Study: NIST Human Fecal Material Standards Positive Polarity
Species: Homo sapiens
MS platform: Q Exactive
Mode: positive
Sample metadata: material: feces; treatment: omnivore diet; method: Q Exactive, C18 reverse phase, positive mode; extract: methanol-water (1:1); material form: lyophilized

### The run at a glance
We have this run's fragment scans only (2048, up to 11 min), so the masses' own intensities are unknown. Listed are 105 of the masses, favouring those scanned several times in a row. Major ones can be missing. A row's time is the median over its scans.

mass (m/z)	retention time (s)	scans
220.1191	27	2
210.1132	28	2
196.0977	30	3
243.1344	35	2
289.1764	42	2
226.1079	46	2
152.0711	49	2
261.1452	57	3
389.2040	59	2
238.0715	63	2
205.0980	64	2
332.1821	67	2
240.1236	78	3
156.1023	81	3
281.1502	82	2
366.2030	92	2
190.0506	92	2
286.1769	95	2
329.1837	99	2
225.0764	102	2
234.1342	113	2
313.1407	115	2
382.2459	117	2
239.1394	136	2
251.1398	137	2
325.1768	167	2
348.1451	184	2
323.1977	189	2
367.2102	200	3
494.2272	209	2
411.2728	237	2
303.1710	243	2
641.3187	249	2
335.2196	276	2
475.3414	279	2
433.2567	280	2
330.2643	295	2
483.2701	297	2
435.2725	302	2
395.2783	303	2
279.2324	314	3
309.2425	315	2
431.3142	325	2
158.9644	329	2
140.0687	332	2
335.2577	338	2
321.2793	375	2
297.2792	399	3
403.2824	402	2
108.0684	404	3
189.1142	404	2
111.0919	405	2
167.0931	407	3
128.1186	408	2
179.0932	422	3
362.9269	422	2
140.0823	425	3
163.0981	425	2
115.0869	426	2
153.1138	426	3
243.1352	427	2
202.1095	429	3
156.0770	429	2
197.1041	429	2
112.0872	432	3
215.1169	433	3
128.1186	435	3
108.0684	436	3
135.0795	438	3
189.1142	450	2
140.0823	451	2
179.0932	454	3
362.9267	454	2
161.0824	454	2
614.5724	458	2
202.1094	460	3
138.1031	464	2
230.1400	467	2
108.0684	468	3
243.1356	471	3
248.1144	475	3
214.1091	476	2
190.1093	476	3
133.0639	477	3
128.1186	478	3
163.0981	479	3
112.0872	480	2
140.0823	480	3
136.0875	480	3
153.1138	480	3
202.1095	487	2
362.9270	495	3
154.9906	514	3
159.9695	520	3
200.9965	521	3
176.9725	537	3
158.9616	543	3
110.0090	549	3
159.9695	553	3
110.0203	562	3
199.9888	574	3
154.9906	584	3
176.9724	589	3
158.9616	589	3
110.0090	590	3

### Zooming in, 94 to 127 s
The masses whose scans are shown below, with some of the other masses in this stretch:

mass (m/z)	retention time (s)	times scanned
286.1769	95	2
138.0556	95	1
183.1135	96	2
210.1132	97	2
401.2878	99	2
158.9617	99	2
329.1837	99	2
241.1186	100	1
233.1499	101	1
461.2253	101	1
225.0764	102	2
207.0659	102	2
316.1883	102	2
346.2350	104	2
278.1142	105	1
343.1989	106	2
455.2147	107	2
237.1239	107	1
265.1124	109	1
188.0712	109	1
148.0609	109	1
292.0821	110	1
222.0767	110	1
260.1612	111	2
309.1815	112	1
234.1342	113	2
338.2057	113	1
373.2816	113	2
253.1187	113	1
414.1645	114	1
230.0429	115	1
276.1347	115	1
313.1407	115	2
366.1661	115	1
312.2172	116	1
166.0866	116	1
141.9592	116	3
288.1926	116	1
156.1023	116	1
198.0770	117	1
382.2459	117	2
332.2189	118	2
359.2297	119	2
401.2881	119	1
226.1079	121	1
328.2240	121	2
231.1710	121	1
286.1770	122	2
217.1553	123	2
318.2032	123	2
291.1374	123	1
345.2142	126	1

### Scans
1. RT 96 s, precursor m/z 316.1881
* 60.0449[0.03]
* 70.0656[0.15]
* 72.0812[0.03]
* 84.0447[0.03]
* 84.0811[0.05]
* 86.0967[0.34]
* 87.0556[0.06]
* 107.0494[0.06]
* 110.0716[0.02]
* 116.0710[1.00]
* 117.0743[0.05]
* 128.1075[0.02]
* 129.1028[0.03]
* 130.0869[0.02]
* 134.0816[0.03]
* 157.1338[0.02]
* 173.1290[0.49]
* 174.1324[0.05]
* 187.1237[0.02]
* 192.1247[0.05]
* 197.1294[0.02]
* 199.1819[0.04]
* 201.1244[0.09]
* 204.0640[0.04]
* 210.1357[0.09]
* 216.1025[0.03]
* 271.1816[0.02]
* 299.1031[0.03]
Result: Level 3: related to the [M+H]+ ion of H-thr-pro-oh, CC(O)C(N)C(=O)N1CCCC1C(=O)O, with +C5H9NO (+99.0684 Da). 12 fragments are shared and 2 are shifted. So [M+H]+ of C14H25N3O5. The formula is firmer than the structure.
Peak assignments:
- 201.1244: C9H17N2O3+
- 173.1290: C8H17N2O2+
- 157.1338: C8H17N2O+
- 130.0869: C6H12NO2+
- 129.1028: C6H13N2O+
- 116.0710: C5H10NO2+
- 86.0967: C5H12N+
- 84.0811: C5H10N+
- 84.0447: C4H6NO+
- 72.0812: C4H10N+
- 70.0656: C4H8N+
- 60.0449: C2H6NO+

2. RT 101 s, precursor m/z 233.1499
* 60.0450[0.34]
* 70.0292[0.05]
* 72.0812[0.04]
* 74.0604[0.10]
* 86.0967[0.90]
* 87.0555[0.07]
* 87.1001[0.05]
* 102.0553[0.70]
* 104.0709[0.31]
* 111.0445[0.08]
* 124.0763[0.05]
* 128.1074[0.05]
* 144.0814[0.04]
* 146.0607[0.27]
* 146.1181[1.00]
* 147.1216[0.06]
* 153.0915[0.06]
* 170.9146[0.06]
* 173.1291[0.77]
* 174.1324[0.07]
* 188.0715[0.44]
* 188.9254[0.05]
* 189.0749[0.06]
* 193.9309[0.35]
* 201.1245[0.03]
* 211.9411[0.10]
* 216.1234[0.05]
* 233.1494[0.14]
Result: Ion C10H21N2O4+, likely [M+H]+ of C10H20N2O4; structure open. Likely class: Carboxylic acids and derivatives.
Candidates for C10H20N2O4 [M+H]+, with the chance of each:
- COC(=O)C(CC(C)C)NC(=O)C(N)CO (in silico), p=10%
- CCC(C)C(NC(=O)C(N)CO)C(=O)OC (in silico), p=4%
- none of these, p=86%
Peak assignments:
- 233.1494: C10H21N2O4+ (precursor)
- 216.1234: C10H18NO4+
- 173.1291: C8H17N2O2+
- 153.0915: C9H13O2+
- 146.1181: C7H16NO2+
- 144.0814: C10H10N+
- 128.1074: C7H14NO+
- 124.0763: C7H10NO+
- 111.0445: C6H7O2+
- 104.0709: C4H10NO2+
- 102.0553: C4H8NO2+
- 87.0555: C3H7N2O+
- 86.0967: C5H12N+
- 74.0604: C3H8NO+
- 72.0812: C4H10N+
- 70.0292: C3H4NO+
- 60.0450: C2H6NO+

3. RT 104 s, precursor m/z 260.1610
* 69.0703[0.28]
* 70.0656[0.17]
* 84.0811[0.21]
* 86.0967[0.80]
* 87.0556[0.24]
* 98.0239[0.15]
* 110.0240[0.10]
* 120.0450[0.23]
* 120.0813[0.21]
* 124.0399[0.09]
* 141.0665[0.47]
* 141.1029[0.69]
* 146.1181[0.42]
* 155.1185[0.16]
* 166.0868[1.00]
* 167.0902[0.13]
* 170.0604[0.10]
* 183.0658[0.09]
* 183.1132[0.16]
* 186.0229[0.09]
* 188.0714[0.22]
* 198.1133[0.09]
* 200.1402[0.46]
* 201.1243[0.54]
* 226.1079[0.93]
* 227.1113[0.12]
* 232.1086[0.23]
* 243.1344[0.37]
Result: Ion C11H22N3O4+, likely [M+H]+ of C11H21N3O4; structure open.
Candidates for C11H21N3O4 [M+H]+, with the chance of each:
- CCC(C)C(NC(=O)C(N)CC(N)=O)C(=O)OC (in silico), p=10%
- none of these, p=90%
Peak assignments:
- 243.1344: C11H19N2O4+
- 201.1243: C9H17N2O3+
- 200.1402: C9H18N3O2+
- 198.1133: C10H16NO3+
- 183.1132: C9H15N2O2+
- 166.0868: C9H12NO2+
- 155.1185: C8H15N2O+
- 146.1181: C7H16NO2+
- 141.1029: C7H13N2O+
- 141.0665: C6H9N2O2+
- 124.0399: C6H6NO2+
- 120.0813: C8H10N+
- 120.0450: C7H6NO+
- 110.0240: C5H4NO2+
- 98.0239: C4H4NO2+
- 87.0556: C3H7N2O+
- 86.0967: C5H12N+
- 84.0811: C5H10N+
- 70.0656: C4H8N+
- 69.0703: C5H9+

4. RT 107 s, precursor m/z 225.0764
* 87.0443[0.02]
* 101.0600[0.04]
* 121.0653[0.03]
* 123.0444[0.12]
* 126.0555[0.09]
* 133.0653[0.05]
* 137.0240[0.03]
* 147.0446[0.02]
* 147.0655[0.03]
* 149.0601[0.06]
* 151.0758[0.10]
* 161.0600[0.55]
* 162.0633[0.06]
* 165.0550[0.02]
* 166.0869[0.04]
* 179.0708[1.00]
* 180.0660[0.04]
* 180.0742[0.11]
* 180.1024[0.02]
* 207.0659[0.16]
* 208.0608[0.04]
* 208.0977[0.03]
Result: Ion C11H13O5+, likely [M+H]+ of C11H12O5; structure open.
Peak assignments:
- 207.0659: C11H11O4+
- 179.0708: C10H11O3+
- 161.0600: C10H9O2+
- 151.0758: C9H11O2+
- 149.0601: C9H9O2+
- 133.0653: C9H9O+
- 123.0444: C7H7O2+
- 101.0600: C5H9O2+

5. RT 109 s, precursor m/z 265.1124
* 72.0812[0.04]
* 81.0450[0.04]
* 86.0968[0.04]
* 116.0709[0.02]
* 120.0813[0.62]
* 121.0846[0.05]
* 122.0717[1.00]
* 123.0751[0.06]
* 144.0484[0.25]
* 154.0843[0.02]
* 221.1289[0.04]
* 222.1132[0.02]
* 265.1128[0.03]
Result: Composition C12H17N4OS+; not identified further. Likely class: Diazines.
Peak assignments:
- 265.1128: C12H17N4OS+ (precursor)
- 144.0484: C6H10NOS+
- 122.0717: C6H8N3+
- 120.0813: C8H10N+
- 86.0968: C5H12N+

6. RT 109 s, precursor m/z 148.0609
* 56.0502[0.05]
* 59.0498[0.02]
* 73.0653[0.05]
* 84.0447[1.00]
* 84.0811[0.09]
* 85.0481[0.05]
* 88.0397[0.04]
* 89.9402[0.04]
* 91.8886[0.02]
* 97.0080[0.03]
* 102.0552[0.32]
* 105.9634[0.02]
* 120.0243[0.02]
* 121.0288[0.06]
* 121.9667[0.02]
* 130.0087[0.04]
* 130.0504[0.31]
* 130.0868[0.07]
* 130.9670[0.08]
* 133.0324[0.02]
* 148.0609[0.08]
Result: C5H9NO4, seen as [M+H]+; assigned to glutamic acid, NC(CCC(=O)O)C(=O)O. Likely class: Carboxylic acids and derivatives.
Candidates for C5H9NO4 [M+H]+, with the chance of each:
- glutamic acid, NC(CCC(=O)O)C(=O)O, p=91%
- none of these, p=9%
Peak assignments:
- 148.0609: C5H10NO4+ (precursor)
- 130.0504: C5H8NO3+
- 102.0552: C4H8NO2+
- 88.0397: C3H6NO2+
- 84.0447: C4H6NO+
- 73.0653: C4H9O+
- 56.0502: C3H6N+

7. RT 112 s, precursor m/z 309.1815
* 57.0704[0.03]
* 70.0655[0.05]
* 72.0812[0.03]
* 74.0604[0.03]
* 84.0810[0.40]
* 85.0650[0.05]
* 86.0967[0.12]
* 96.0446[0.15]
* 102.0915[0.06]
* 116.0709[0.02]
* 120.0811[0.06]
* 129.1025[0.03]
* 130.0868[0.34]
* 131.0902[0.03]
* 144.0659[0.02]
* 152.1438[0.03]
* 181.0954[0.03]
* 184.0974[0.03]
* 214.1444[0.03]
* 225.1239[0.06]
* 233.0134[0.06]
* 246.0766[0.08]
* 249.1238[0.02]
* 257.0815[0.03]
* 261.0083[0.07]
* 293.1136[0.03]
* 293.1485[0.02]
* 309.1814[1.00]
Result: Best ion formula, uncertain: C16H25N2O4+.
Peak assignments:
- 309.1814: C16H25N2O4+ (precursor)
- 249.1238: C13H17N2O3+
- 225.1239: C11H17N2O3+
- 214.1444: C11H20NO3+
- 184.0974: C9H14NO3+
- 152.1438: C10H18N+
- 144.0659: C6H10NO3+
- 130.0868: C6H12NO2+
- 129.1025: C6H13N2O+
- 120.0811: C8H10N+
- 116.0709: C5H10NO2+
- 102.0915: C5H12NO+
- 96.0446: C5H6NO+
- 86.0967: C5H12N+
- 85.0650: C5H9O+
- 84.0810: C5H10N+
- 74.0604: C3H8NO+
- 72.0812: C4H10N+
- 70.0655: C4H8N+
- 57.0704: C4H9+

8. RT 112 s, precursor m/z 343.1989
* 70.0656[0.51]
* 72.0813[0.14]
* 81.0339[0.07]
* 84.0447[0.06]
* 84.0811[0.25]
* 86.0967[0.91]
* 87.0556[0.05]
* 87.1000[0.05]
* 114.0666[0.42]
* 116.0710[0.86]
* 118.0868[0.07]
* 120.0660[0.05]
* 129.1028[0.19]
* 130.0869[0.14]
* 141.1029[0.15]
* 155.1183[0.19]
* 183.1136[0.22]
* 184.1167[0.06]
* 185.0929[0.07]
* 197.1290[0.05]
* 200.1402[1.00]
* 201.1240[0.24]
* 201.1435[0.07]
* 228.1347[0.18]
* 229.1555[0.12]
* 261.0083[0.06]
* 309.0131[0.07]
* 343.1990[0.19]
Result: Ion C15H27N4O5+, likely [M+H]+ of C15H26N4O5; structure open. Likely class: Carboxylic acids and derivatives.
Candidates for C15H26N4O5 [M+H]+, with the chance of each:
- Asn-Ile-Pro, CCC(C)C(NC(=O)C(N)CC(N)=O)C(=O)N1CCCC1C(=O)O, p=27%
- Asn-Leu-Pro, CC(C)CC(NC(=O)C(N)CC(N)=O)C(=O)N1CCCC1C(=O)O, p=9%
- none of these, p=64%
Peak assignments:
- 343.1990: C15H27N4O5+ (precursor)
- 229.1555: C11H21N2O3+
- 228.1347: C10H18N3O3+
- 201.1240: C9H17N2O3+
- 200.1402: C9H18N3O2+
- 197.1290: C10H17N2O2+
- 185.0929: C8H13N2O3+
- 183.1136: C9H15N2O2+
- 155.1183: C8H15N2O+
- 141.1029: C7H13N2O+
- 130.0869: C6H12NO2+
- 129.1028: C6H13N2O+
- 120.0660: C4H10NO3+
- 118.0868: C5H12NO2+
- 116.0710: C5H10NO2+
- 114.0666: C4H8N3O+
- 87.0556: C3H7N2O+
- 86.0967: C5H12N+
- 84.0811: C5H10N+
- 84.0447: C4H6NO+
- 81.0339: C5H5O+
- 72.0813: C4H10N+
- 70.0656: C4H8N+

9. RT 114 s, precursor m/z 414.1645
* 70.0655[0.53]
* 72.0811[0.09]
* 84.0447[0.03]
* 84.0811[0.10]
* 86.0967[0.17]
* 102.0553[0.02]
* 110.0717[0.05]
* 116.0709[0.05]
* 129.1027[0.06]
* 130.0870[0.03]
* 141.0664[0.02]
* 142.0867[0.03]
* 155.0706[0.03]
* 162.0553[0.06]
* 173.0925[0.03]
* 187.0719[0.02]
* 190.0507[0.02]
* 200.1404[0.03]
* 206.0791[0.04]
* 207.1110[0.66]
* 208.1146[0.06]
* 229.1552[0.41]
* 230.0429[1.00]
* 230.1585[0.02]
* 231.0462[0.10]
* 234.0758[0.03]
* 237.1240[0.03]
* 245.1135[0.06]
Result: Fragments with one fitting formula: 129.1027 C6H13N2O+, 116.0709 C5H10NO2+, 86.0967 C5H12N+, 84.0811 C5H10N+, 72.0811 C4H10N+, 70.0655 C4H8N+. Commonly read as 86.0967 (leucine or isoleucine immonium), 70.0655 (proline immonium), though other structures fit.

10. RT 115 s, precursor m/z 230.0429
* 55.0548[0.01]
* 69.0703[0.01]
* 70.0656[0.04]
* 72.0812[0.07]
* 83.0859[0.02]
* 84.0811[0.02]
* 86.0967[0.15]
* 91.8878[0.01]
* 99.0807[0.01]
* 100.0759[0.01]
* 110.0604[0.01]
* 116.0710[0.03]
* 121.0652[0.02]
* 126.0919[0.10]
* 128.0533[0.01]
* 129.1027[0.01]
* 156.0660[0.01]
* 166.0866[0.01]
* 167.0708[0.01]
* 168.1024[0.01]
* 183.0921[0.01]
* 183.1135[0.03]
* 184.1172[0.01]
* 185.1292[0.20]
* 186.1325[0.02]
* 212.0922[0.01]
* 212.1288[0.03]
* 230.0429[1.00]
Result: Composition C10H9NNaO4+; not identified further. This ion alone may not settle the call.

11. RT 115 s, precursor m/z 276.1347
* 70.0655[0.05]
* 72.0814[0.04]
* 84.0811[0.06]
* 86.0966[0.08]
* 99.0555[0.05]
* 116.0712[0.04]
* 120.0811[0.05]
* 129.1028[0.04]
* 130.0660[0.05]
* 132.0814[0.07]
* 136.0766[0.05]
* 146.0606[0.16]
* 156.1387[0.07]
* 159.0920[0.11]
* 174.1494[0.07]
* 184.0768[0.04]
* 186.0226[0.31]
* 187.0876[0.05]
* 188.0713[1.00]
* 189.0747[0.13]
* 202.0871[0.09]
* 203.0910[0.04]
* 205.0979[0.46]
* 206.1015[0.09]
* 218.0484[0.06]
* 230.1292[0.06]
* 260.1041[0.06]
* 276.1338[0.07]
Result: [M+H]+ of C14H17N3O3; probably Alanyl-tryptophan, CC(N)C(=O)NC(Cc1c[nH]c2ccccc12)C(=O)O or a near isomer. Likely class: Carboxylic acids and derivatives.
Peak assignments:
- 276.1338: C14H18N3O3+ (precursor)
- 260.1041: C13H14N3O3+
- 230.1292: C13H16N3O+
- 205.0979: C11H13N2O2+
- 202.0871: C12H12NO2+
- 188.0713: C11H10NO2+
- 187.0876: C11H11N2O+
- 184.0768: C12H10NO+
- 159.0920: C10H11N2+
- 146.0606: C9H8NO+
- 136.0766: C8H10NO+
- 132.0814: C9H10N+
- 130.0660: C9H8N+
- 120.0811: C8H10N+
- 116.0712: C5H10NO2+
- 99.0555: C4H7N2O+
- 86.0966: C5H12N+
- 84.0811: C5H10N+
- 70.0655: C4H8N+

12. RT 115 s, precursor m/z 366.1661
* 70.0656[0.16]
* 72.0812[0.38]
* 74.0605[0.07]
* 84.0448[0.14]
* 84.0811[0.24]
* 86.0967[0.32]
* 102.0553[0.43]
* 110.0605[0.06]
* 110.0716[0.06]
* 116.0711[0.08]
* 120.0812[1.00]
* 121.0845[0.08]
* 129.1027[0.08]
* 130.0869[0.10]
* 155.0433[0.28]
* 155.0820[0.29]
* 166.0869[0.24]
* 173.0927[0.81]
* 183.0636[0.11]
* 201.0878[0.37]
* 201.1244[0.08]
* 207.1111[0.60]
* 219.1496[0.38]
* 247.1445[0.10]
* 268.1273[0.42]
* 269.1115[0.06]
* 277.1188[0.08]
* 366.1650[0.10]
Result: Tentatively Glu-Ala-Phe, CC(NC(=O)C(N)CCC(=O)O)C(=O)NC(Cc1ccccc1)C(=O)O or a related isomer (C17H23N3O6, [M+H]+).
Candidates for C17H23N3O6 [M+H]+, with the chance of each:
- Glu-Ala-Phe, CC(NC(=O)C(N)CCC(=O)O)C(=O)NC(Cc1ccccc1)C(=O)O, p=42%
- none of these, p=58%
Peak assignments:
- 366.1650: C17H24N3O6+ (precursor)
- 277.1188: C14H17N2O4+
- 247.1445: C14H19N2O2+
- 219.1496: C13H19N2O+
- 201.1244: C9H17N2O3+
- 201.0878: C8H13N2O4+
- 183.0636: C7H9N3O3+•
- 173.0927: C7H13N2O3+
- 166.0869: C9H12NO2+
- 155.0820: C7H11N2O2+
- 130.0869: C6H12NO2+
- 129.1027: C6H13N2O+
- 120.0812: C8H10N+
- 116.0711: C5H10NO2+
- 110.0716: C5H8N3+
- 110.0605: C6H8NO+
- 102.0553: C4H8NO2+
- 86.0967: C5H12N+
- 84.0811: C5H10N+
- 84.0448: C4H6NO+
- 74.0605: C3H8NO+
- 72.0812: C4H10N+
- 70.0656: C4H8N+

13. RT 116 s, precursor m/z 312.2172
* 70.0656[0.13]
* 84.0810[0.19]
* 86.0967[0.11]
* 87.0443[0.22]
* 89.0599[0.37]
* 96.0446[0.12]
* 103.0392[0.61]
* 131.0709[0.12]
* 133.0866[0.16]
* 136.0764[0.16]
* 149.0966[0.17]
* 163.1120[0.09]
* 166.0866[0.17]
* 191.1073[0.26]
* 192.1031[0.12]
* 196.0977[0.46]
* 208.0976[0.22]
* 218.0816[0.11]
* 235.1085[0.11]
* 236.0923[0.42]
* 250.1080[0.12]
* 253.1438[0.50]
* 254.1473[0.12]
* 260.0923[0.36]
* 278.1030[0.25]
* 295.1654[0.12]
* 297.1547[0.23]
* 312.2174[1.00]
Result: Ion C17H30NO4+, likely [M]+ of C17H30NO4; structure open.
Peak assignments:
- 312.2174: C17H30NO4+ (precursor)
- 253.1438: C14H21O4+
- 196.0977: C10H14NO3+
- 166.0866: C9H12NO2+
- 163.1120: C11H15O+
- 149.0966: C10H13O+
- 136.0764: C8H10NO+
- 131.0709: C6H11O3+
- 103.0392: C4H7O3+
- 96.0446: C5H6NO+
- 87.0443: C4H7O2+
- 86.0967: C5H12N+
- 84.0810: C5H10N+
- 70.0656: C4H8N+

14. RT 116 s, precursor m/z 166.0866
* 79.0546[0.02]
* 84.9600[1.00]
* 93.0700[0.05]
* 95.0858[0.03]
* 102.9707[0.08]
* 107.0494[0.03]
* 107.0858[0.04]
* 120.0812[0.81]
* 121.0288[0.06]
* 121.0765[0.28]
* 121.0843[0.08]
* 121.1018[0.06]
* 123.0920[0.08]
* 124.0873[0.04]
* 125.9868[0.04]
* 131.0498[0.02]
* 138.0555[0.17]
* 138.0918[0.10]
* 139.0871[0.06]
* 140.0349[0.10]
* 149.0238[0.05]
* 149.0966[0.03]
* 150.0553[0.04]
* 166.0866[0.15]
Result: Composition C9H12NO2+; not identified further. Possibly formed in the source.

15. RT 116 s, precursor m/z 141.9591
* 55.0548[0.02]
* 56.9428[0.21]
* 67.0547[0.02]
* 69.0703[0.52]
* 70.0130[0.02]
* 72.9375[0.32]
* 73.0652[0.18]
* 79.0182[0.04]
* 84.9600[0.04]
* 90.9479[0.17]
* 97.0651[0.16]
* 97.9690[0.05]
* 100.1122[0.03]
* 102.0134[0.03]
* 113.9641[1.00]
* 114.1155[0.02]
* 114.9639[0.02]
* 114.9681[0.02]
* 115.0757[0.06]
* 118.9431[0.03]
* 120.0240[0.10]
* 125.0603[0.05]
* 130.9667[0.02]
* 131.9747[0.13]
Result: Likely inorganic or metal-containing ion.

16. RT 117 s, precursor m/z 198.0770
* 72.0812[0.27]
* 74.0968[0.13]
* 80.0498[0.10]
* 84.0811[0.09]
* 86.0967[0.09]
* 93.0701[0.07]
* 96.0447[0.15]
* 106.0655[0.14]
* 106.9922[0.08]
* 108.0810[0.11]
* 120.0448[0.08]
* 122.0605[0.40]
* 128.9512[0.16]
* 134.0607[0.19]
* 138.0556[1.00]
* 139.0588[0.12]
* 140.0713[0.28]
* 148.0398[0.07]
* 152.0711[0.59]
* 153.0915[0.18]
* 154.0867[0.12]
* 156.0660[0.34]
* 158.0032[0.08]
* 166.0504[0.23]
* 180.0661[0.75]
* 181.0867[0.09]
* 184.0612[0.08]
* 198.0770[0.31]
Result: Best ion formula, uncertain: C9H12NO4+. The call may need more than this one scan.
Peak assignments:
- 198.0770: C9H12NO4+ (precursor)
- 184.0612: C8H10NO4+
- 180.0661: C9H10NO3+
- 166.0504: C8H8NO3+
- 156.0660: C7H10NO3+
- 154.0867: C8H12NO2+
- 152.0711: C8H10NO2+
- 148.0398: C8H6NO2+
- 140.0713: C7H10NO2+
- 138.0556: C7H8NO2+
- 134.0607: C8H8NO+
- 122.0605: C7H8NO+
- 120.0448: C7H6NO+
- 108.0810: C7H10N+
- 106.0655: C7H8N+
- 96.0447: C5H6NO+
- 93.0701: C7H9+
- 84.0811: C5H10N+
- 80.0498: C5H6N+

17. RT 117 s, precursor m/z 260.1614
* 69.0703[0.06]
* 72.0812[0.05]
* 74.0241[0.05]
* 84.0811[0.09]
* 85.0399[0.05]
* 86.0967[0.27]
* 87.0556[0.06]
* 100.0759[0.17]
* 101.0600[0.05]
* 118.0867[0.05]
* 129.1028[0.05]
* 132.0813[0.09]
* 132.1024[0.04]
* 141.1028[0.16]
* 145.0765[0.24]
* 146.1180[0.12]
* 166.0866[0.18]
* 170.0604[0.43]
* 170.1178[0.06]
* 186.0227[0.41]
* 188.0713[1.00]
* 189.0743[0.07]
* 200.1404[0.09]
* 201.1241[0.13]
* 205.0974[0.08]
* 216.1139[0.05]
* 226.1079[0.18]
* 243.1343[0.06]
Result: Best ion formula, uncertain: C11H22N3O4+. Much of the strong signal is not assigned to this ion.

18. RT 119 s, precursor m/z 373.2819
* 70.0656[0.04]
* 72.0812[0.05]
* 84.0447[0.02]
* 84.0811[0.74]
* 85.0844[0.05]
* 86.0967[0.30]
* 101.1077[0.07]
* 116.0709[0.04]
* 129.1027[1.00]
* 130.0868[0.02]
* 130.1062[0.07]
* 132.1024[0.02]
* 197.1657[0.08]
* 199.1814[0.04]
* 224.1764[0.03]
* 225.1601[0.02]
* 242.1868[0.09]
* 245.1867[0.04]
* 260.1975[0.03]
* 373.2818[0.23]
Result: Tentatively Leu-Lys-Leu, CC(C)CC(N)C(=O)NC(CCCCN)C(=O)NC(CC(C)C)C(=O)O or a related isomer (C18H36N4O4, [M+H]+). Likely class: Polypeptides.
Peak assignments:
- 373.2818: C18H37N4O4+ (precursor)
- 245.1867: C12H25N2O3+
- 242.1868: C12H24N3O2+
- 199.1814: C11H23N2O+
- 197.1657: C11H21N2O+
- 129.1027: C6H13N2O+
- 101.1077: C5H13N2+
- 86.0967: C5H12N+
- 84.0811: C5H10N+
- 72.0812: C4H10N+

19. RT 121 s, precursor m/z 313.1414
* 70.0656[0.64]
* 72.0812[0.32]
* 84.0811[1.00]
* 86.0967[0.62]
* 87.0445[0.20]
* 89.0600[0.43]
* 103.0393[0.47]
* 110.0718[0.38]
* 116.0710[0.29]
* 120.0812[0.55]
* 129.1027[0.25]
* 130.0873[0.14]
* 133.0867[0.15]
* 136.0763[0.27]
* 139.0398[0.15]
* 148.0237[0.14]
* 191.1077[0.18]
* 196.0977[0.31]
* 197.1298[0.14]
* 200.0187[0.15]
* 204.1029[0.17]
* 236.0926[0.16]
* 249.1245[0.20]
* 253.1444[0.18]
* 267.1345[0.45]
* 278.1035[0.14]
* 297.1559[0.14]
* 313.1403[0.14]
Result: Precursor loses H2O + NH3 to 278.1035, CH2O2 + H2O to 249.1245. Fragments with one fitting formula: 139.0398 C7H7O3+, 136.0763 C8H10NO+, 133.0867 C6H13O3+, 130.0873 C6H12NO2+, 129.1027 C6H13N2O+, 120.0812 C8H10N+, 116.0710 C5H10NO2+, 110.0718 C5H8N3+, 103.0393 C4H7O3+, 89.0600 C4H9O2+, 87.0445 C4H7O2+, 86.0967 C5H12N+, 84.0811 C5H10N+, 72.0812 C4H10N+, 70.0656 C4H8N+. Commonly read as 136.0763 (tyrosine immonium), 133.0867 (polyethylene glycol unit), 120.0812 (phenylalanine immonium), though other structures fit.

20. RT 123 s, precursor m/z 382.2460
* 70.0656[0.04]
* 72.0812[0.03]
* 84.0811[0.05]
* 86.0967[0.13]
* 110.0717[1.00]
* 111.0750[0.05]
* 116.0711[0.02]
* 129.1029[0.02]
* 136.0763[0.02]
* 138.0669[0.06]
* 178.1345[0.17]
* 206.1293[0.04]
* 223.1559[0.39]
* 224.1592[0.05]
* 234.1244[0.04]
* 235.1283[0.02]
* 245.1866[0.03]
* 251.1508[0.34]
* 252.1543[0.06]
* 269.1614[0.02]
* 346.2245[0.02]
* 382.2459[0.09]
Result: Ion C18H32N5O4+, likely [M+H]+ of C18H31N5O4; structure open.
Candidates for C18H31N5O4 [M+H]+, with the chance of each:
- CC(C)CC(N)C(=O)NC(Cc1cnc[nH]1)C(=O)NC(CC(C)C)C(=O)O, p=15%
- CCC(C)C(NC(=O)C(Cc1cnc[nH]1)NC(=O)C(N)CC(C)C)C(=O)O, p=9%
- CCC(C)C(N)C(=O)NC(Cc1cnc[nH]1)C(=O)NC(CC(C)C)C(=O)O, p=5%
- CCC(C)C(N)C(=O)NC(Cc1cnc[nH]1)C(=O)NC(C(=O)O)C(C)CC, p=4%
- none of these, p=67%
Peak assignments:
- 382.2459: C18H32N5O4+ (precursor)
- 251.1508: C12H19N4O2+
- 223.1559: C11H19N4O+
- 178.1345: C10H16N3+
- 138.0669: C6H8N3O+
- 110.0717: C5H8N3+
- 86.0967: C5H12N+
- 84.0811: C5H10N+

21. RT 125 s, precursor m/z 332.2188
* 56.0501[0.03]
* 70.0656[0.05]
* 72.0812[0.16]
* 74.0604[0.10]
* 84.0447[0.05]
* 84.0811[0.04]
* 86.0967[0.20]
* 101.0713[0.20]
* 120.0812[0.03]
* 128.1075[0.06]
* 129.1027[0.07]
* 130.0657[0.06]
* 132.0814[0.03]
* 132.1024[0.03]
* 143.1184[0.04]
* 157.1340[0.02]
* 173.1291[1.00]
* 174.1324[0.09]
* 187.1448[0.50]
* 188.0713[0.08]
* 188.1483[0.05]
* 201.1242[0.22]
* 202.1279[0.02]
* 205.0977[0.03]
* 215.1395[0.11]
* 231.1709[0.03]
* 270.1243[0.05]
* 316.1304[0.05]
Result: Ion C15H30N3O5+, likely [M+H]+ of C15H29N3O5; structure open.
Candidates for C15H29N3O5 [M+H]+, with the chance of each:
- Thr-Val-Leu, CC(C)CC(NC(=O)C(NC(=O)C(N)C(C)O)C(C)C)C(=O)O, p=20%
- Thr-Val-Ile, CCC(C)C(NC(=O)C(NC(=O)C(N)C(C)O)C(C)C)C(=O)O, p=14%
- none of these, p=66%
Peak assignments:
- 215.1395: C10H19N2O3+
- 201.1242: C9H17N2O3+
- 187.1448: C9H19N2O2+
- 173.1291: C8H17N2O2+
- 143.1184: C7H15N2O+
- 130.0657: C9H8N+
- 129.1027: C6H13N2O+
- 128.1075: C7H14NO+
- 101.0713: C4H9N2O+
- 86.0967: C5H12N+
- 84.0447: C4H6NO+
- 74.0604: C3H8NO+
- 72.0812: C4H10N+
- 70.0656: C4H8N+

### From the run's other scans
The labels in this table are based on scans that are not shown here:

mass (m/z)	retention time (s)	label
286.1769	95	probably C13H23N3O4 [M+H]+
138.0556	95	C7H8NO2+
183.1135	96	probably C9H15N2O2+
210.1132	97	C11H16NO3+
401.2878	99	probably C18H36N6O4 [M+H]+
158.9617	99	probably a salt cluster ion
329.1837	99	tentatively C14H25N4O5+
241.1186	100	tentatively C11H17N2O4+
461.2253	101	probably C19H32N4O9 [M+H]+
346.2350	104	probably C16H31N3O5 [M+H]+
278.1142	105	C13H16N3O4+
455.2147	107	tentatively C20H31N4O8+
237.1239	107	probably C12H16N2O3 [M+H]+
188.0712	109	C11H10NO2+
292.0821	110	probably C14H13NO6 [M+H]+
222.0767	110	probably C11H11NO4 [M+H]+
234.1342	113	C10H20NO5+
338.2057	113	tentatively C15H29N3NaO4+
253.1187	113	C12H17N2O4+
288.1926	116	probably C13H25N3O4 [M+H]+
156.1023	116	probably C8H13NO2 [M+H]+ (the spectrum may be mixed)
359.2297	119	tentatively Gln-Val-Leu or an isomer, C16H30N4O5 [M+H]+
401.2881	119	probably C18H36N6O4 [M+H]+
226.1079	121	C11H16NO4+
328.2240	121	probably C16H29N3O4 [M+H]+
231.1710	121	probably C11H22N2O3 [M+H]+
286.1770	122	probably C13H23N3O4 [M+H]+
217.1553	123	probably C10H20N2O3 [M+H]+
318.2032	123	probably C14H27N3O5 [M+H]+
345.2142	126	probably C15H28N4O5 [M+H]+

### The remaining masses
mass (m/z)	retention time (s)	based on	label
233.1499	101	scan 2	probably C10H20N2O4 [M+H]+
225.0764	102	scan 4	probably C11H12O5 [M+H]+
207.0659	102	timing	probably [M+H-H2O]+ of the molecule that gives 225.0764 (C11H12O5)
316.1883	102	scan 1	probably C14H25N3O5 [M+H]+
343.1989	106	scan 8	probably C15H26N4O5 [M+H]+
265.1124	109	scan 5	C12H17N4OS+
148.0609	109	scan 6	glutamic acid, C5H9NO4 [M+H]+
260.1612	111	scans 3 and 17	probably C11H21N3O4 [M+H]+
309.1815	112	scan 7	tentatively C16H25N2O4+
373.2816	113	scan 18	tentatively Leu-Lys-Leu or an isomer, C18H36N4O4 [M+H]+
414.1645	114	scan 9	no label
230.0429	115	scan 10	probably C10H9NNaO4+
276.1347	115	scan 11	likely Alanyl-tryptophan or an isomer, C14H17N3O3 [M+H]+
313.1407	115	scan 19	no label
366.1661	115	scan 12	tentatively Glu-Ala-Phe or an isomer, C17H23N3O6 [M+H]+
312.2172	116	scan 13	probably C17H30NO4 [M]+
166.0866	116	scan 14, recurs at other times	probably C9H12NO2+ (perhaps background, or a peak's tail)
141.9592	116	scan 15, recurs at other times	probably an inorganic or metal-containing ion (perhaps background, or a peak's tail)
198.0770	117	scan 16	tentatively C9H12NO4+
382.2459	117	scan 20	probably C18H31N5O4 [M+H]+
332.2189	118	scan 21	probably C15H29N3O5 [M+H]+
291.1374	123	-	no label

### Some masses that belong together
- At 102 s, 2 masses probably come from one molecule, C11H12O5: 225.0764 [M+H]+ and 207.0659 [M+H-H2O]+.